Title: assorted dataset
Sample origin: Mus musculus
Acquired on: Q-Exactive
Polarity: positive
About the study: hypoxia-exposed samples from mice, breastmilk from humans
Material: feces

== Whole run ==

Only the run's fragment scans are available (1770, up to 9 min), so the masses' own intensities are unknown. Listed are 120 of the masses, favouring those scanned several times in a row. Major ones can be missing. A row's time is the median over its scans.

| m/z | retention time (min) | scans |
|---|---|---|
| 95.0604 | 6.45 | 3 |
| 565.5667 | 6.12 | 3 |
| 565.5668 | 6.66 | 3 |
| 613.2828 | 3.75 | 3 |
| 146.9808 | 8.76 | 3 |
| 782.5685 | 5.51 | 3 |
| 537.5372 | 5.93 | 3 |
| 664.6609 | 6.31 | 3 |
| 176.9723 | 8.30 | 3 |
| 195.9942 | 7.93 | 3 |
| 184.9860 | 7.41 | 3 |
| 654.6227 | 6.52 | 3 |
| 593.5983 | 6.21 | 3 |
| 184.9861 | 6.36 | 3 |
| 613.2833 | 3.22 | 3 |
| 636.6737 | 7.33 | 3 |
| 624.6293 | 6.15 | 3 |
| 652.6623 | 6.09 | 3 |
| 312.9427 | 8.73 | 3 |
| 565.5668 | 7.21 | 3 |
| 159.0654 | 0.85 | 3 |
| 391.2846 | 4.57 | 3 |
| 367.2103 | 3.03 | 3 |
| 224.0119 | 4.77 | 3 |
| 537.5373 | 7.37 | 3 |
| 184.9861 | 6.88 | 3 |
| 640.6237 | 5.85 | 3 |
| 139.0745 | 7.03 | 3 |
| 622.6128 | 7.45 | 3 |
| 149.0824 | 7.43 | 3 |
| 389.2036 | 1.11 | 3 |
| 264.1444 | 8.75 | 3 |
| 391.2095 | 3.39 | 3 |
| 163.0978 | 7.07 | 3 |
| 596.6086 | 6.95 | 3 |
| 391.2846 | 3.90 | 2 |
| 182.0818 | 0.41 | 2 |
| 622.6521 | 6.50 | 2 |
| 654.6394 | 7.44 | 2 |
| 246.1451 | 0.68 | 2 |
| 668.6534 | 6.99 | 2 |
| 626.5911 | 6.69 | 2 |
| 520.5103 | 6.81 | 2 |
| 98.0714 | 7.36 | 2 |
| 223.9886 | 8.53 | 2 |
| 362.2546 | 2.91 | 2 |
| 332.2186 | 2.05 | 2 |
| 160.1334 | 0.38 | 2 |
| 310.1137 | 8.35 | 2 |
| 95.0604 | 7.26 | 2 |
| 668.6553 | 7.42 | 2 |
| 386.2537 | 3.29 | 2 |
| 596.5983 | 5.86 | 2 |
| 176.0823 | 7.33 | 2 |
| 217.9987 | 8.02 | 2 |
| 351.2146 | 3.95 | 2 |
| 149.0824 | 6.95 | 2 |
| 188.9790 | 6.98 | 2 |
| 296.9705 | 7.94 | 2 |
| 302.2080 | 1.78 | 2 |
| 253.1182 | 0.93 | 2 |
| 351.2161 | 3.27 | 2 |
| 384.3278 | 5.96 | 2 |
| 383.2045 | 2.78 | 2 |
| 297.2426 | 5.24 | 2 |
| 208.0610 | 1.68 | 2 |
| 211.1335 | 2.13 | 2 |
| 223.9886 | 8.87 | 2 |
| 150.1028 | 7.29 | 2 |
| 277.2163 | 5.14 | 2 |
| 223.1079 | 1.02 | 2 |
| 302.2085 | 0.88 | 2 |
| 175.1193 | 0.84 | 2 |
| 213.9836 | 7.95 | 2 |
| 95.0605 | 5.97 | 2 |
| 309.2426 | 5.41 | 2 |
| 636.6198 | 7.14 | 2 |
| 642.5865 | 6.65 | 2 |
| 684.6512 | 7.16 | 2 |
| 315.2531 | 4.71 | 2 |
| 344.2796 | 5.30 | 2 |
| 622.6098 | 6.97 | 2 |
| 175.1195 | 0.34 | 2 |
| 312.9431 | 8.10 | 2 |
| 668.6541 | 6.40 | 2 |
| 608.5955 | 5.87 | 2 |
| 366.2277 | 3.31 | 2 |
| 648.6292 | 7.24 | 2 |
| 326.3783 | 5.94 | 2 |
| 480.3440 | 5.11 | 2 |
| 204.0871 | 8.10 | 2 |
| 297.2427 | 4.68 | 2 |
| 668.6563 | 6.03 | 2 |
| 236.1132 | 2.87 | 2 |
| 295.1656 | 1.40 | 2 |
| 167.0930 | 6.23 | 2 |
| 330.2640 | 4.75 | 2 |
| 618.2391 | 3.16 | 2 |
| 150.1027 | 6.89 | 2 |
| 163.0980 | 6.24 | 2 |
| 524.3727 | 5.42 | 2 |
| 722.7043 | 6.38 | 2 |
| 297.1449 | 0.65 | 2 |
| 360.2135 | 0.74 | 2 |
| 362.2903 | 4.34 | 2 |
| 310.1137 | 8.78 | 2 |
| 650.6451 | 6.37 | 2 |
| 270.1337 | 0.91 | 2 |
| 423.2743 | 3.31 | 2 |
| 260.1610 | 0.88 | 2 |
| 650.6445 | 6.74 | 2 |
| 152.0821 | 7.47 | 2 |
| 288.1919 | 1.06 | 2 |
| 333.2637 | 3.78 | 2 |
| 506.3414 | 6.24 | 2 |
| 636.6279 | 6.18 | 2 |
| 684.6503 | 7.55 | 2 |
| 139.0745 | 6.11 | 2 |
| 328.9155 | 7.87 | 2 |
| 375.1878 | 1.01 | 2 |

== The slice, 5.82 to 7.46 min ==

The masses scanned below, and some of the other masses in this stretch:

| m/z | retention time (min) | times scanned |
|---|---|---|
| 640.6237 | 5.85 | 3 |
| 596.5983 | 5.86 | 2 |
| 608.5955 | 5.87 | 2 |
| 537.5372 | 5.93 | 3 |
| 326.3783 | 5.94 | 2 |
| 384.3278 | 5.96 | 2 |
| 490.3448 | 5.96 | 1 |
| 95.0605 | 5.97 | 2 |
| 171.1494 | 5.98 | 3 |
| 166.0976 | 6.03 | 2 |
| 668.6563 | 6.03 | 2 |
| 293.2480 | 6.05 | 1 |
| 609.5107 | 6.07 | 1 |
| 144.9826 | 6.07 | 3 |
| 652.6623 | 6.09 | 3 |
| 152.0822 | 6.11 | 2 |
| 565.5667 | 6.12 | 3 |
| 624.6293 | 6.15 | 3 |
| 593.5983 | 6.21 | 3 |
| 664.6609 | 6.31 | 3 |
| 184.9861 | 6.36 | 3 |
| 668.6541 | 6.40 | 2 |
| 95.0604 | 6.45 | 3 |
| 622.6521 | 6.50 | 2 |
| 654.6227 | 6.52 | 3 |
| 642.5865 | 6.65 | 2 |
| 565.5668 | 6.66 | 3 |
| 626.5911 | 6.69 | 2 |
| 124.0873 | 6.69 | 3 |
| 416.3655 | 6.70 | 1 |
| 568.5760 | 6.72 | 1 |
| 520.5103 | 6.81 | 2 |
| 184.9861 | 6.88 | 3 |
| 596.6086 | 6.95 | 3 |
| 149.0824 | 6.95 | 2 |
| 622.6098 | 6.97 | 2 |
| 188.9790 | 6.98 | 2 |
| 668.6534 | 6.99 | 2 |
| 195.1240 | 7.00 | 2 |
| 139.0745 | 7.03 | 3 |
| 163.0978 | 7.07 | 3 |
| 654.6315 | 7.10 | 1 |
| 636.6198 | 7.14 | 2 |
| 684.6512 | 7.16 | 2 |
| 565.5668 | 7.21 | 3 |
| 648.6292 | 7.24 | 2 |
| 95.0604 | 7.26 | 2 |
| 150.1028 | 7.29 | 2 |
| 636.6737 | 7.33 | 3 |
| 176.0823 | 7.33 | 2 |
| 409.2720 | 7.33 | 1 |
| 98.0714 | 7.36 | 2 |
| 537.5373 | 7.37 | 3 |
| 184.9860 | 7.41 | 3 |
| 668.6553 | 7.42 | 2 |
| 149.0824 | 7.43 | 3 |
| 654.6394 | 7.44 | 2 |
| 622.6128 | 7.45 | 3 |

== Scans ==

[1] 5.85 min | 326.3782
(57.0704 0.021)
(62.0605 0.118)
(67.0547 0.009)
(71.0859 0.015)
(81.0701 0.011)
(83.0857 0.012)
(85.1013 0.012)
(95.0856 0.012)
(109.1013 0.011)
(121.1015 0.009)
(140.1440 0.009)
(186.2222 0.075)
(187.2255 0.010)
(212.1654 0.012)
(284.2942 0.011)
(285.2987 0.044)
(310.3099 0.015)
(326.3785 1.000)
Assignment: The ion is C22H48N+.

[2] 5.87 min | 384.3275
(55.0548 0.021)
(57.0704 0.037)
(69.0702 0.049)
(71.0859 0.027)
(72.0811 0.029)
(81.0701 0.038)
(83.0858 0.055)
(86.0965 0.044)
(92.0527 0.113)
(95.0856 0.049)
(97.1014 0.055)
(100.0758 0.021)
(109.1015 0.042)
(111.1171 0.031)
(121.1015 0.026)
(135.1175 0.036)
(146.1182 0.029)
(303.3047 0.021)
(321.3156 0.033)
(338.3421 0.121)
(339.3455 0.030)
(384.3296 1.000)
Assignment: By mass alone: 146.1182 C7H16NO2+, 135.1175 C10H15+, 121.1015 C9H13+, 111.1171 C8H15+, 109.1015 C8H13+, 100.0758 C5H10NO+, 97.1014 C7H13+, 95.0856 C7H11+, 86.0965 C5H12N+, 83.0858 C6H11+, 81.0701 C6H9+, 72.0811 C4H10N+, 71.0859 C5H11+, 69.0702 C5H9+, 57.0704 C4H9+, 55.0548 C4H7+. Possible markers: 86.0965 (leucine or isoleucine immonium). Formula: undetermined. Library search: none.

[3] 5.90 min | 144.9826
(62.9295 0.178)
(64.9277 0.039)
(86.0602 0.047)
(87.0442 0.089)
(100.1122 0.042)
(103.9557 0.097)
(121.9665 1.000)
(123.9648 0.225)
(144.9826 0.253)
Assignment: Reads as inorganic or metal-containing ion. (p = 0.80)

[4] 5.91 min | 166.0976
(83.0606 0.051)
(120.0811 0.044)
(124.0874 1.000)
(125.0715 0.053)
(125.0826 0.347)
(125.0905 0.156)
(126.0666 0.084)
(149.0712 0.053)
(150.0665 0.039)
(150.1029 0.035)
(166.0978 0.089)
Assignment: Ion C8H12N3O+, likely [M+H]+ of C8H11N3O; structure open. (p = 0.89).
Annotated peaks: 166.0978: precursor; 149.0712: C8H9N2O+ loss of NH3; 126.0666: C5H8N3O+ loss of C3H4; 125.0715: C6H9N2O+ loss of C2H3N; 124.0874: C6H10N3+ loss of C2H2O; 83.0606: C4H7N2+ loss of C4H5NO
Chance of each structure for C8H11N3O [M+H]+: N-(2,5-dimethylpyrimidin-4-yl)acetamide, CC(=O)Nc1nc(C)ncc1C (in silico) 0.09; CC(=O)Nc1cnc(C)nc1C (in silico) 0.04; CC(=O)Nc1nc(C)cnc1C (in silico) 0.04; not listed 0.83

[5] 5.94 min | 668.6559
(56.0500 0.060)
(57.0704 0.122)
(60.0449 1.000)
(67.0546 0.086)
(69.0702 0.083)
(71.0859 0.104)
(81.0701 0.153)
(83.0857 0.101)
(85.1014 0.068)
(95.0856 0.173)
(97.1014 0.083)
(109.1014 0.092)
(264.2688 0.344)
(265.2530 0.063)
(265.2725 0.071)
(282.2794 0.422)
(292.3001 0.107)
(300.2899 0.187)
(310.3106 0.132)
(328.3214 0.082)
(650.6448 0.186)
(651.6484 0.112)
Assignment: Probably Cer 42:0;O3, C42H85NO4, as [M+H]+. (p = 0.73).
Annotated peaks: 650.6448: C42H84NO3+ loss of H2O; 328.3214: C20H42NO2+; 310.3106: C20H40NO+; 300.2899: C18H38NO2+; 292.3001: C20H38N+; 282.2794: C18H36NO+; 265.2530: C18H33O+; 264.2688: C18H34N+; 109.1014: C8H13+; 97.1014: C7H13+; 95.0856: C7H11+; 85.1014: C6H13+; 83.0857: C6H11+; 81.0701: C6H9+; 71.0859: C5H11+; 69.0702: C5H9+; 67.0546: C5H7+; 60.0449: C2H6NO+; 57.0704: C4H9+; 56.0500: C3H6N+

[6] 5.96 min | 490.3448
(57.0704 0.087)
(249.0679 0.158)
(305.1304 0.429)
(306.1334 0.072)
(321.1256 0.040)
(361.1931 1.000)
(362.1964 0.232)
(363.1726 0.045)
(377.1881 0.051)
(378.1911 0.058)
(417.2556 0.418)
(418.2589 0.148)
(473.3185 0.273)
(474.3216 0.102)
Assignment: Ion formula probably C29H49NO3P+. A better scan would help confirm this. (p = 0.77).
Annotated peaks: 473.3185: C29H46O3P+ loss of NH3; 417.2556: C25H38O3P+ loss of C4H11N; 361.1931: C21H30O3P+; 305.1304: C17H22O3P+; 249.0679: C13H14O3P+; 57.0704: C4H9+
Chance of each structure for C29H45O3P [M+NH4]+: bis(2,4-ditert-butylphenyl) methyl phosphite, COP(Oc1ccc(C(C)(C)C)cc1C(C)(C)C)Oc1ccc(C(C)(C)C)cc1C(C)(C)C 0.29; CC(C)(C)c1ccc(OP(C)(=O)Oc2ccc(C(C)(C)C)cc2C(C)(C)C)c(C(C)(C)C)c1 0.08; not listed 0.63

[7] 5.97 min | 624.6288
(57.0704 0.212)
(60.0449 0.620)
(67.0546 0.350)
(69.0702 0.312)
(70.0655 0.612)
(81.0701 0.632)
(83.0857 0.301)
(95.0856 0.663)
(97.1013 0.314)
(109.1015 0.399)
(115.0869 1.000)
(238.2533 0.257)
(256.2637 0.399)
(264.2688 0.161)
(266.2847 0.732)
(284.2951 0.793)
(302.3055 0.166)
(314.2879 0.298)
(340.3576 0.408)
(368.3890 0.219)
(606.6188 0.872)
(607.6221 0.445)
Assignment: The ion is C40H82NO3+. (p = 1.00).
Annotated peaks: 606.6188: C40H80NO2+ loss of H2O; 368.3890: C24H50NO+; 340.3576: C22H46NO+; 302.3055: C18H40NO2+; 284.2951: C18H38NO+; 266.2847: C18H36N+; 264.2688: C18H34N+; 256.2637: C16H34NO+; 238.2533: C16H32N+; 109.1015: C8H13+; 97.1013: C7H13+; 95.0856: C7H11+; 83.0857: C6H11+; 81.0701: C6H9+; 70.0655: C4H8N+; 69.0702: C5H9+; 67.0546: C5H7+; 60.0449: C2H6NO+; 57.0704: C4H9+

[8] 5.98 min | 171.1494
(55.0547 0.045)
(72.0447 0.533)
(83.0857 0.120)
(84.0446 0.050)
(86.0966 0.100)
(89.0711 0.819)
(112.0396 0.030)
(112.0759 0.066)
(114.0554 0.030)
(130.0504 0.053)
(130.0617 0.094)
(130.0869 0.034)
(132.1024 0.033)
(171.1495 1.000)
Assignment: Ion C9H19N2O+, likely [M+H]+ of C9H18N2O; structure open. (p = 0.90).
Annotated peaks: 171.1495: precursor; 112.0759: C6H10NO+ loss of C3H9N; 89.0711: C3H9N2O+ loss of C6H10; 86.0966: C5H12N+ loss of C4H7NO; 84.0446: C4H6NO+ loss of C5H13N; 83.0857: C6H11+ loss of C3H8N2O; 72.0447: C3H6NO+ loss of C6H13N; 55.0547: C4H7+
Chance of each structure for C9H18N2O [M+H]+: 3-Cyclohexyl-1,1-dimethylurea, CN(C)C(=O)NC1CCCCC1 0.45; not listed 0.55

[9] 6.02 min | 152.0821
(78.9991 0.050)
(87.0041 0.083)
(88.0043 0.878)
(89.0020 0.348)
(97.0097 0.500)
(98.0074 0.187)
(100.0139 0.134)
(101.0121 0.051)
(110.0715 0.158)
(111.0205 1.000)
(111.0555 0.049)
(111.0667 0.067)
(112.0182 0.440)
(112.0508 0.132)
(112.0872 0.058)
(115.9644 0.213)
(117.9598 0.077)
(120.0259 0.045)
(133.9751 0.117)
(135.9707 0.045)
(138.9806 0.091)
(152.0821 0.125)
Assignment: Ion formula probably C7H10N3O+. A better scan would help confirm this. Much of the strong signal is not assigned to this ion.

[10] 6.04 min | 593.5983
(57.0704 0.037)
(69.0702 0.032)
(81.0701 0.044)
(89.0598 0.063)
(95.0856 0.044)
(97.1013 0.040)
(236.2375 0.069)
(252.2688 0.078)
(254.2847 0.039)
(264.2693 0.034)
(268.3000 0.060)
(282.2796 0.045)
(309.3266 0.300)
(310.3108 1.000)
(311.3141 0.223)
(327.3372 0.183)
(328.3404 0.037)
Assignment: Likely CCCCCCCCCCCCCCCCCC(=O)NCCNC(=O)CCCCCCCCCCCCCCCCC or a close isomer (C38H76N2O2, [M+H]+). (p = 0.72).
Annotated peaks: 327.3372: C20H43N2O+; 310.3108: C20H40NO+; 309.3266: C20H41N2+; 282.2796: C18H36NO+; 268.3000: C18H38N+; 252.2688: C17H34N+; 236.2375: C16H30N+; 97.1013: C7H13+; 95.0856: C7H11+; 81.0701: C6H9+

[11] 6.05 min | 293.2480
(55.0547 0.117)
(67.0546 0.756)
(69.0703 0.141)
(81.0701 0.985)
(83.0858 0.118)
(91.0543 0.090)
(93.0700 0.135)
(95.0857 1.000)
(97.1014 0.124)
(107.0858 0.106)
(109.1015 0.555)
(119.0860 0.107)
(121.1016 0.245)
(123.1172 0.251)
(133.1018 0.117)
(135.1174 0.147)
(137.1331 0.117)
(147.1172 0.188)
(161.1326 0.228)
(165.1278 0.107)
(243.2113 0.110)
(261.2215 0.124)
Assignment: A weak lead: FA 18:3 methyl ester, C19H32O2, [M+H]+. (p = 0.83).
Annotated peaks: 261.2215: C18H29O+ loss of CH4O; 243.2113: C18H27+; 165.1278: C11H17O+; 161.1326: C12H17+; 147.1172: C11H15+; 137.1331: C10H17+; 135.1174: C10H15+; 133.1018: C10H13+; 123.1172: C9H15+; 121.1016: C9H13+; 119.0860: C9H11+; 109.1015: C8H13+; 107.0858: C8H11+; 97.1014: C7H13+; 95.0857: C7H11+; 93.0700: C7H9+; 91.0543: C7H7+; 83.0858: C6H11+; 81.0701: C6H9+; 69.0703: C5H9+; 67.0546: C5H7+; 55.0547: C4H7+

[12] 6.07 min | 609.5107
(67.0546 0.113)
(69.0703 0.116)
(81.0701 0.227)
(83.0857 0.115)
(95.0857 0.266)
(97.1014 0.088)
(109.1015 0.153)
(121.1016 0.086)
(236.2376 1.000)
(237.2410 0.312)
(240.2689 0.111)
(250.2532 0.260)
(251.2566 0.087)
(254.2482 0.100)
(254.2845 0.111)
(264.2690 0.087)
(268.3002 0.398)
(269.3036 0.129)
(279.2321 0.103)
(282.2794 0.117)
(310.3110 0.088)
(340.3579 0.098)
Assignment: Ion formula probably C37H69O6+. Another ion of the same compound would help confirm this. Much of the strong signal is not assigned to this ion.

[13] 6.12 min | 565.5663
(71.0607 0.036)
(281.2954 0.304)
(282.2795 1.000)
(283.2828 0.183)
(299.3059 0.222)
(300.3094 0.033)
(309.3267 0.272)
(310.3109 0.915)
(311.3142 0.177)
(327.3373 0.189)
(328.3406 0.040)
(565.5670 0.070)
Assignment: Likely N-[2-(hexadecanoylamino)ethyl]octadecanamide, CCCCCCCCCCCCCCCCCC(=O)NCCNC(=O)CCCCCCCCCCCCCCC or a close isomer (C36H72N2O2, [M+H]+). (p = 0.73).
Annotated peaks: 565.5670: precursor; 327.3373: C20H43N2O+; 310.3109: C20H40NO+; 309.3267: C20H41N2+; 299.3059: C18H39N2O+; 282.2795: C18H36NO+; 281.2954: C18H37N2+

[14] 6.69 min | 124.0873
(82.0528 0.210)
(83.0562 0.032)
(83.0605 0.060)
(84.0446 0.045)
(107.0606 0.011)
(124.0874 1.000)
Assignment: Ion C6H10N3+, likely [M+H]+ of C6H9N3; structure open. (p = 0.77).
Annotated peaks: 124.0874: precursor; 107.0606: C6H7N2+ loss of NH3; 83.0605: C4H7N2+ loss of C2H3N

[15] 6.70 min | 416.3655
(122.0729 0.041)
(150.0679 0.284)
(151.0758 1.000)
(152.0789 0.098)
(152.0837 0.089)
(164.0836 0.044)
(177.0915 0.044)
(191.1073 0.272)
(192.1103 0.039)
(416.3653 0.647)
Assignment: By mass alone: 151.0758 C9H11O2+. Candidate ion formulas, none certain: C24H51NO2P+, score 0.16. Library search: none.

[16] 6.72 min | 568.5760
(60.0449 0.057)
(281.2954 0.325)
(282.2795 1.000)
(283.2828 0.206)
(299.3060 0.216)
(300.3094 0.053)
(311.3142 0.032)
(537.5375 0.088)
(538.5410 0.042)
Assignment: Ion formula probably C35H74N3O2+. A better scan would help confirm this. (p = 0.65).
Annotated peaks: 537.5375: C34H69N2O2+ loss of CH5N; 299.3060: C18H39N2O+; 282.2795: C18H36NO+; 281.2954: C18H37N2+; 60.0449: C2H6NO+
Chance of each structure for C35H70N2O2 [M+NH4]+: N-[2-(hexadecanoylamino)ethyl]heptadecanamide, CCCCCCCCCCCCCCCCC(=O)NCCNC(=O)CCCCCCCCCCCCCCC 0.32; not listed 0.68

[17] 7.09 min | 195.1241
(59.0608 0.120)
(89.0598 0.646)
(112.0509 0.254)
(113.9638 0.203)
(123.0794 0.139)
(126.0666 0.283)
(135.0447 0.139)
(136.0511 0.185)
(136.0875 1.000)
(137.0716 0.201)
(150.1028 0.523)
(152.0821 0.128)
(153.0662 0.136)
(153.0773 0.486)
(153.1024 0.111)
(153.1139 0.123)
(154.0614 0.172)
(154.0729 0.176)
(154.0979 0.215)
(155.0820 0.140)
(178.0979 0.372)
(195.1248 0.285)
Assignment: Ion formula probably C9H15N4O+. Another ion of the same compound would help confirm this. (p = 0.87).
Annotated peaks: 195.1248: precursor; 178.0979: C9H12N3O+ loss of NH3; 154.0979: C7H12N3O+ loss of C2H3N; 153.1139: C7H13N4+ loss of C2H2O; 153.1024: C8H13N2O+ loss of CH2N2; 153.0773: C6H9N4O+ loss of C3H6; 152.0821: C7H10N3O+ loss of C2H5N; 150.1028: C8H12N3+ loss of CH3NO; 137.0716: C7H9N2O+ loss of C2H6N2; 136.0875: C7H10N3+ loss of C2H5NO; 136.0511: C6H6N3O+ loss of C3H9N; 126.0666: C5H8N3O+ loss of C4H7N; 123.0794: C6H9N3+•; 112.0509: C4H6N3O+ loss of C5H9N; 59.0608: C2H7N2+

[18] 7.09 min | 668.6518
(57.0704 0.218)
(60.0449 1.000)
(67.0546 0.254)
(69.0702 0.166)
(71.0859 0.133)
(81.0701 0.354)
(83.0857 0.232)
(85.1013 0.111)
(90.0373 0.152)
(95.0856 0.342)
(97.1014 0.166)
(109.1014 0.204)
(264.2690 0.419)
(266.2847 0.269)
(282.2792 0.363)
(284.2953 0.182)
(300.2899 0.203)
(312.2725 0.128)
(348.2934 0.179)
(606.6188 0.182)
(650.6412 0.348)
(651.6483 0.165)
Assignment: Precursor loses H2O to 650.6412. By mass alone: 109.1014 C8H13+, 97.1014 C7H13+, 95.0856 C7H11+, 85.1013 C6H13+, 83.0857 C6H11+, 81.0701 C6H9+, 71.0859 C5H11+, 69.0702 C5H9+, 67.0546 C5H7+, 60.0449 C2H6NO+, 57.0704 C4H9+. Formula: undetermined. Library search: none.

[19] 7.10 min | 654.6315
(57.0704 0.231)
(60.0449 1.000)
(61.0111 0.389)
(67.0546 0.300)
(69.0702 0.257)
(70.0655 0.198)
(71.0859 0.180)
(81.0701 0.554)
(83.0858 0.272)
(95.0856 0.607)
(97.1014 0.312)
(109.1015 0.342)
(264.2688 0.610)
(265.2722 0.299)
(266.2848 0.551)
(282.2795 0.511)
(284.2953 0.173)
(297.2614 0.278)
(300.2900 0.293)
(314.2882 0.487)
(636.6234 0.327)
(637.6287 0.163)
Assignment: Probably Cer 41:1;O3, C41H81NO4, as [M+H]+. What was isolated is the M+2 isotope of that ion. (p = 0.80)

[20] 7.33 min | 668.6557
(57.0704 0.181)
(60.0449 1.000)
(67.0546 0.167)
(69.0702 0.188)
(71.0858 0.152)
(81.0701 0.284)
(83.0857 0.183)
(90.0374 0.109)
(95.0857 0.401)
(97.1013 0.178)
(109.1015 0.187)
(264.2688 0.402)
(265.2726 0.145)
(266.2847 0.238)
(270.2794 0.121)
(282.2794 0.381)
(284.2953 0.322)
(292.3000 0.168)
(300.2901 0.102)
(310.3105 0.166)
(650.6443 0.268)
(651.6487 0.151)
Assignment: Probably Cer 42:0;O3, C42H85NO4, as [M+H]+. (p = 0.86).
Annotated peaks: 650.6443: C42H84NO3+ loss of H2O; 310.3105: C20H40NO+; 300.2901: C18H38NO2+; 292.3000: C20H38N+; 284.2953: C18H38NO+; 282.2794: C18H36NO+; 270.2794: C17H36NO+; 266.2847: C18H36N+; 264.2688: C18H34N+; 109.1015: C8H13+; 97.1013: C7H13+; 95.0857: C7H11+; 83.0857: C6H11+; 81.0701: C6H9+; 71.0858: C5H11+; 69.0702: C5H9+; 67.0546: C5H7+; 60.0449: C2H6NO+; 57.0704: C4H9+

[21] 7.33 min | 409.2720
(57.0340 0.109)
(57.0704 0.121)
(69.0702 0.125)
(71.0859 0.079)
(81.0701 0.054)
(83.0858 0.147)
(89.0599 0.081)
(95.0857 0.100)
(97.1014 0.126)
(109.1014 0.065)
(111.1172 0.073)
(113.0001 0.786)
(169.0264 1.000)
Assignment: Ion C20H42O6P+, likely [M+H]+ of C20H41O6P; structure open. (p = 0.90).
Annotated peaks: 169.0264: C4H10O5P+; 113.0001: CH6O4P+; 111.1172: C8H15+; 109.1014: C8H13+; 97.1014: C7H13+; 95.0857: C7H11+; 89.0599: C4H9O2+; 83.0858: C6H11+; 81.0701: C6H9+; 71.0859: C5H11+; 69.0702: C5H9+; 57.0704: C4H9+; 57.0340: C3H5O+
Chance of each structure for C20H41O6P [M+H]+: CCCCCCCCCCCCCCCC1OCC(COP(=O)(O)OC)O1 (in silico) 0.19; not listed 0.81

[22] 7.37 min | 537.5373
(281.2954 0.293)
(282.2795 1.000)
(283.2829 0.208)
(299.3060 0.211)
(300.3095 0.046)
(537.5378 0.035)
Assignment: [M+H]+ of C34H68N2O2; a weak lead is N-[2-(hexadecanoylamino)ethyl]hexadecanamide, CCCCCCCCCCCCCCCC(=O)NCCNC(=O)CCCCCCCCCCCCCCC or something close to it. (p = 0.68).
Annotated peaks: 537.5378: precursor; 299.3060: C18H39N2O+; 282.2795: C18H36NO+; 281.2954: C18H37N2+

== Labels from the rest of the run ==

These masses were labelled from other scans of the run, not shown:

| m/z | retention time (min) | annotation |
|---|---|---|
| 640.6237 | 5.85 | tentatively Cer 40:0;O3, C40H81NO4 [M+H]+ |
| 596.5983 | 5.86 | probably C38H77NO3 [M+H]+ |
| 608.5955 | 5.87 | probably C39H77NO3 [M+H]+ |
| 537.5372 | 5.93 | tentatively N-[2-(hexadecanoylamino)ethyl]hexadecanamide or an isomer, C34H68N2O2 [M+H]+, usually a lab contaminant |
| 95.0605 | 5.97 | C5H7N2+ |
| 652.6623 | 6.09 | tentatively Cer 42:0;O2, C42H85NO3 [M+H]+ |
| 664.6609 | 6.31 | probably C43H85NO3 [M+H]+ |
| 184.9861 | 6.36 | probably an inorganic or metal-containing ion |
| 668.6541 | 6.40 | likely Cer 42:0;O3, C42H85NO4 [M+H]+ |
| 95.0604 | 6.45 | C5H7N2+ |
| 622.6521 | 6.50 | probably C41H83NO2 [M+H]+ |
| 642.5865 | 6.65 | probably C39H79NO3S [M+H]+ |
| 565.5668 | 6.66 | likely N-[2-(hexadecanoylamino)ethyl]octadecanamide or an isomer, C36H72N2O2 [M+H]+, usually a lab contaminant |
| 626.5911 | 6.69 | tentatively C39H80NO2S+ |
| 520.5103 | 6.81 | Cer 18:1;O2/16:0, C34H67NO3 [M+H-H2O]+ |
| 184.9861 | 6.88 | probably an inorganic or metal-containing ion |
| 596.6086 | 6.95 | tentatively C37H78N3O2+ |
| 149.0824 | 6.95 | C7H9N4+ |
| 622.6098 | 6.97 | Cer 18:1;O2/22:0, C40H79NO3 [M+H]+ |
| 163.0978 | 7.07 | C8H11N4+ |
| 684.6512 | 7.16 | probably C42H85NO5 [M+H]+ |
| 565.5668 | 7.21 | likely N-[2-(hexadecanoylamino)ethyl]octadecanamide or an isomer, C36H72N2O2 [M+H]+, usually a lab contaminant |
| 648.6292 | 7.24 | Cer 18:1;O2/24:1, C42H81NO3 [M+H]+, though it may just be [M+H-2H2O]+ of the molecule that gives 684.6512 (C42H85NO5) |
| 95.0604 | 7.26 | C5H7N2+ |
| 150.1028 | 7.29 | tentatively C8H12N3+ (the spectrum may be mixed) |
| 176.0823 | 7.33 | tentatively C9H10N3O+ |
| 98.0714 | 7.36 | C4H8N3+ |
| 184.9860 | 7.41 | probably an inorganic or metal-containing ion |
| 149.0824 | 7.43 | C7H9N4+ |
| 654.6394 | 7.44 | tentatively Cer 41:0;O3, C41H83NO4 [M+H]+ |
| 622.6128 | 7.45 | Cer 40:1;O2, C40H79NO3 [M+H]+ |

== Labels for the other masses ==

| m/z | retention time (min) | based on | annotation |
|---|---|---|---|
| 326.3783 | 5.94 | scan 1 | probably C22H48N+ |
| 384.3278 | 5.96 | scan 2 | no label |
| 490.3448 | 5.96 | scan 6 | tentatively C29H49NO3P+ |
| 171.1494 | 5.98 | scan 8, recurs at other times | probably C9H18N2O [M+H]+ (perhaps background, or a peak's tail) |
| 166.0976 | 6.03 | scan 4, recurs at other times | probably C8H11N3O [M+H]+ (perhaps background, or a peak's tail) |
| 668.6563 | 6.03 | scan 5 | likely Cer 42:0;O3, C42H85NO4 [M+H]+ |
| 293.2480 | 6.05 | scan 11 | tentatively FA 18:3 methyl ester, C19H32O2 [M+H]+ |
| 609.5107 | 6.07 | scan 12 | tentatively C37H69O6+ (the spectrum may be mixed) |
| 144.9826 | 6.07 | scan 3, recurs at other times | probably an inorganic or metal-containing ion (perhaps background, or a peak's tail) |
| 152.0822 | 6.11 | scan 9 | tentatively C7H10N3O+ (the spectrum may be mixed) |
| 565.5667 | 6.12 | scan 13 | likely N-[2-(hexadecanoylamino)ethyl]octadecanamide or an isomer, C36H72N2O2 [M+H]+, usually a lab contaminant |
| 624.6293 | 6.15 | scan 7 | C40H82NO3+ |
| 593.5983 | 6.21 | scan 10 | likely CCCCCCCCCCCCCCCCCC(=O)NCCNC(=O)CCCCCCCCCCCCCCCCC or an isomer, C38H76N2O2 [M+H]+, usually a lab contaminant |
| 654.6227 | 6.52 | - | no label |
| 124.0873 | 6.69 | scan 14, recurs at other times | probably C6H9N3 [M+H]+ (perhaps background, or a peak's tail) |
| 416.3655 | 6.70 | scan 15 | no label |
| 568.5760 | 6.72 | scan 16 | tentatively C35H74N3O2+ |
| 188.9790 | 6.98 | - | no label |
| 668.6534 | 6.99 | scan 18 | no label |
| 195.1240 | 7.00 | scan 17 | tentatively C9H15N4O+ |
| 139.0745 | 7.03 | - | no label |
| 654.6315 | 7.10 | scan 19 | perhaps an isotope peak of C41H82NO4+ |
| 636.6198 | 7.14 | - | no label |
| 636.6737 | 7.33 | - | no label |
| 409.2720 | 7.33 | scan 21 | probably C20H41O6P [M+H]+ |
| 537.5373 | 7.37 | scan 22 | tentatively N-[2-(hexadecanoylamino)ethyl]hexadecanamide or an isomer, C34H68N2O2 [M+H]+, usually a lab contaminant |
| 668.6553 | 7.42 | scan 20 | likely Cer 42:0;O3, C42H85NO4 [M+H]+ |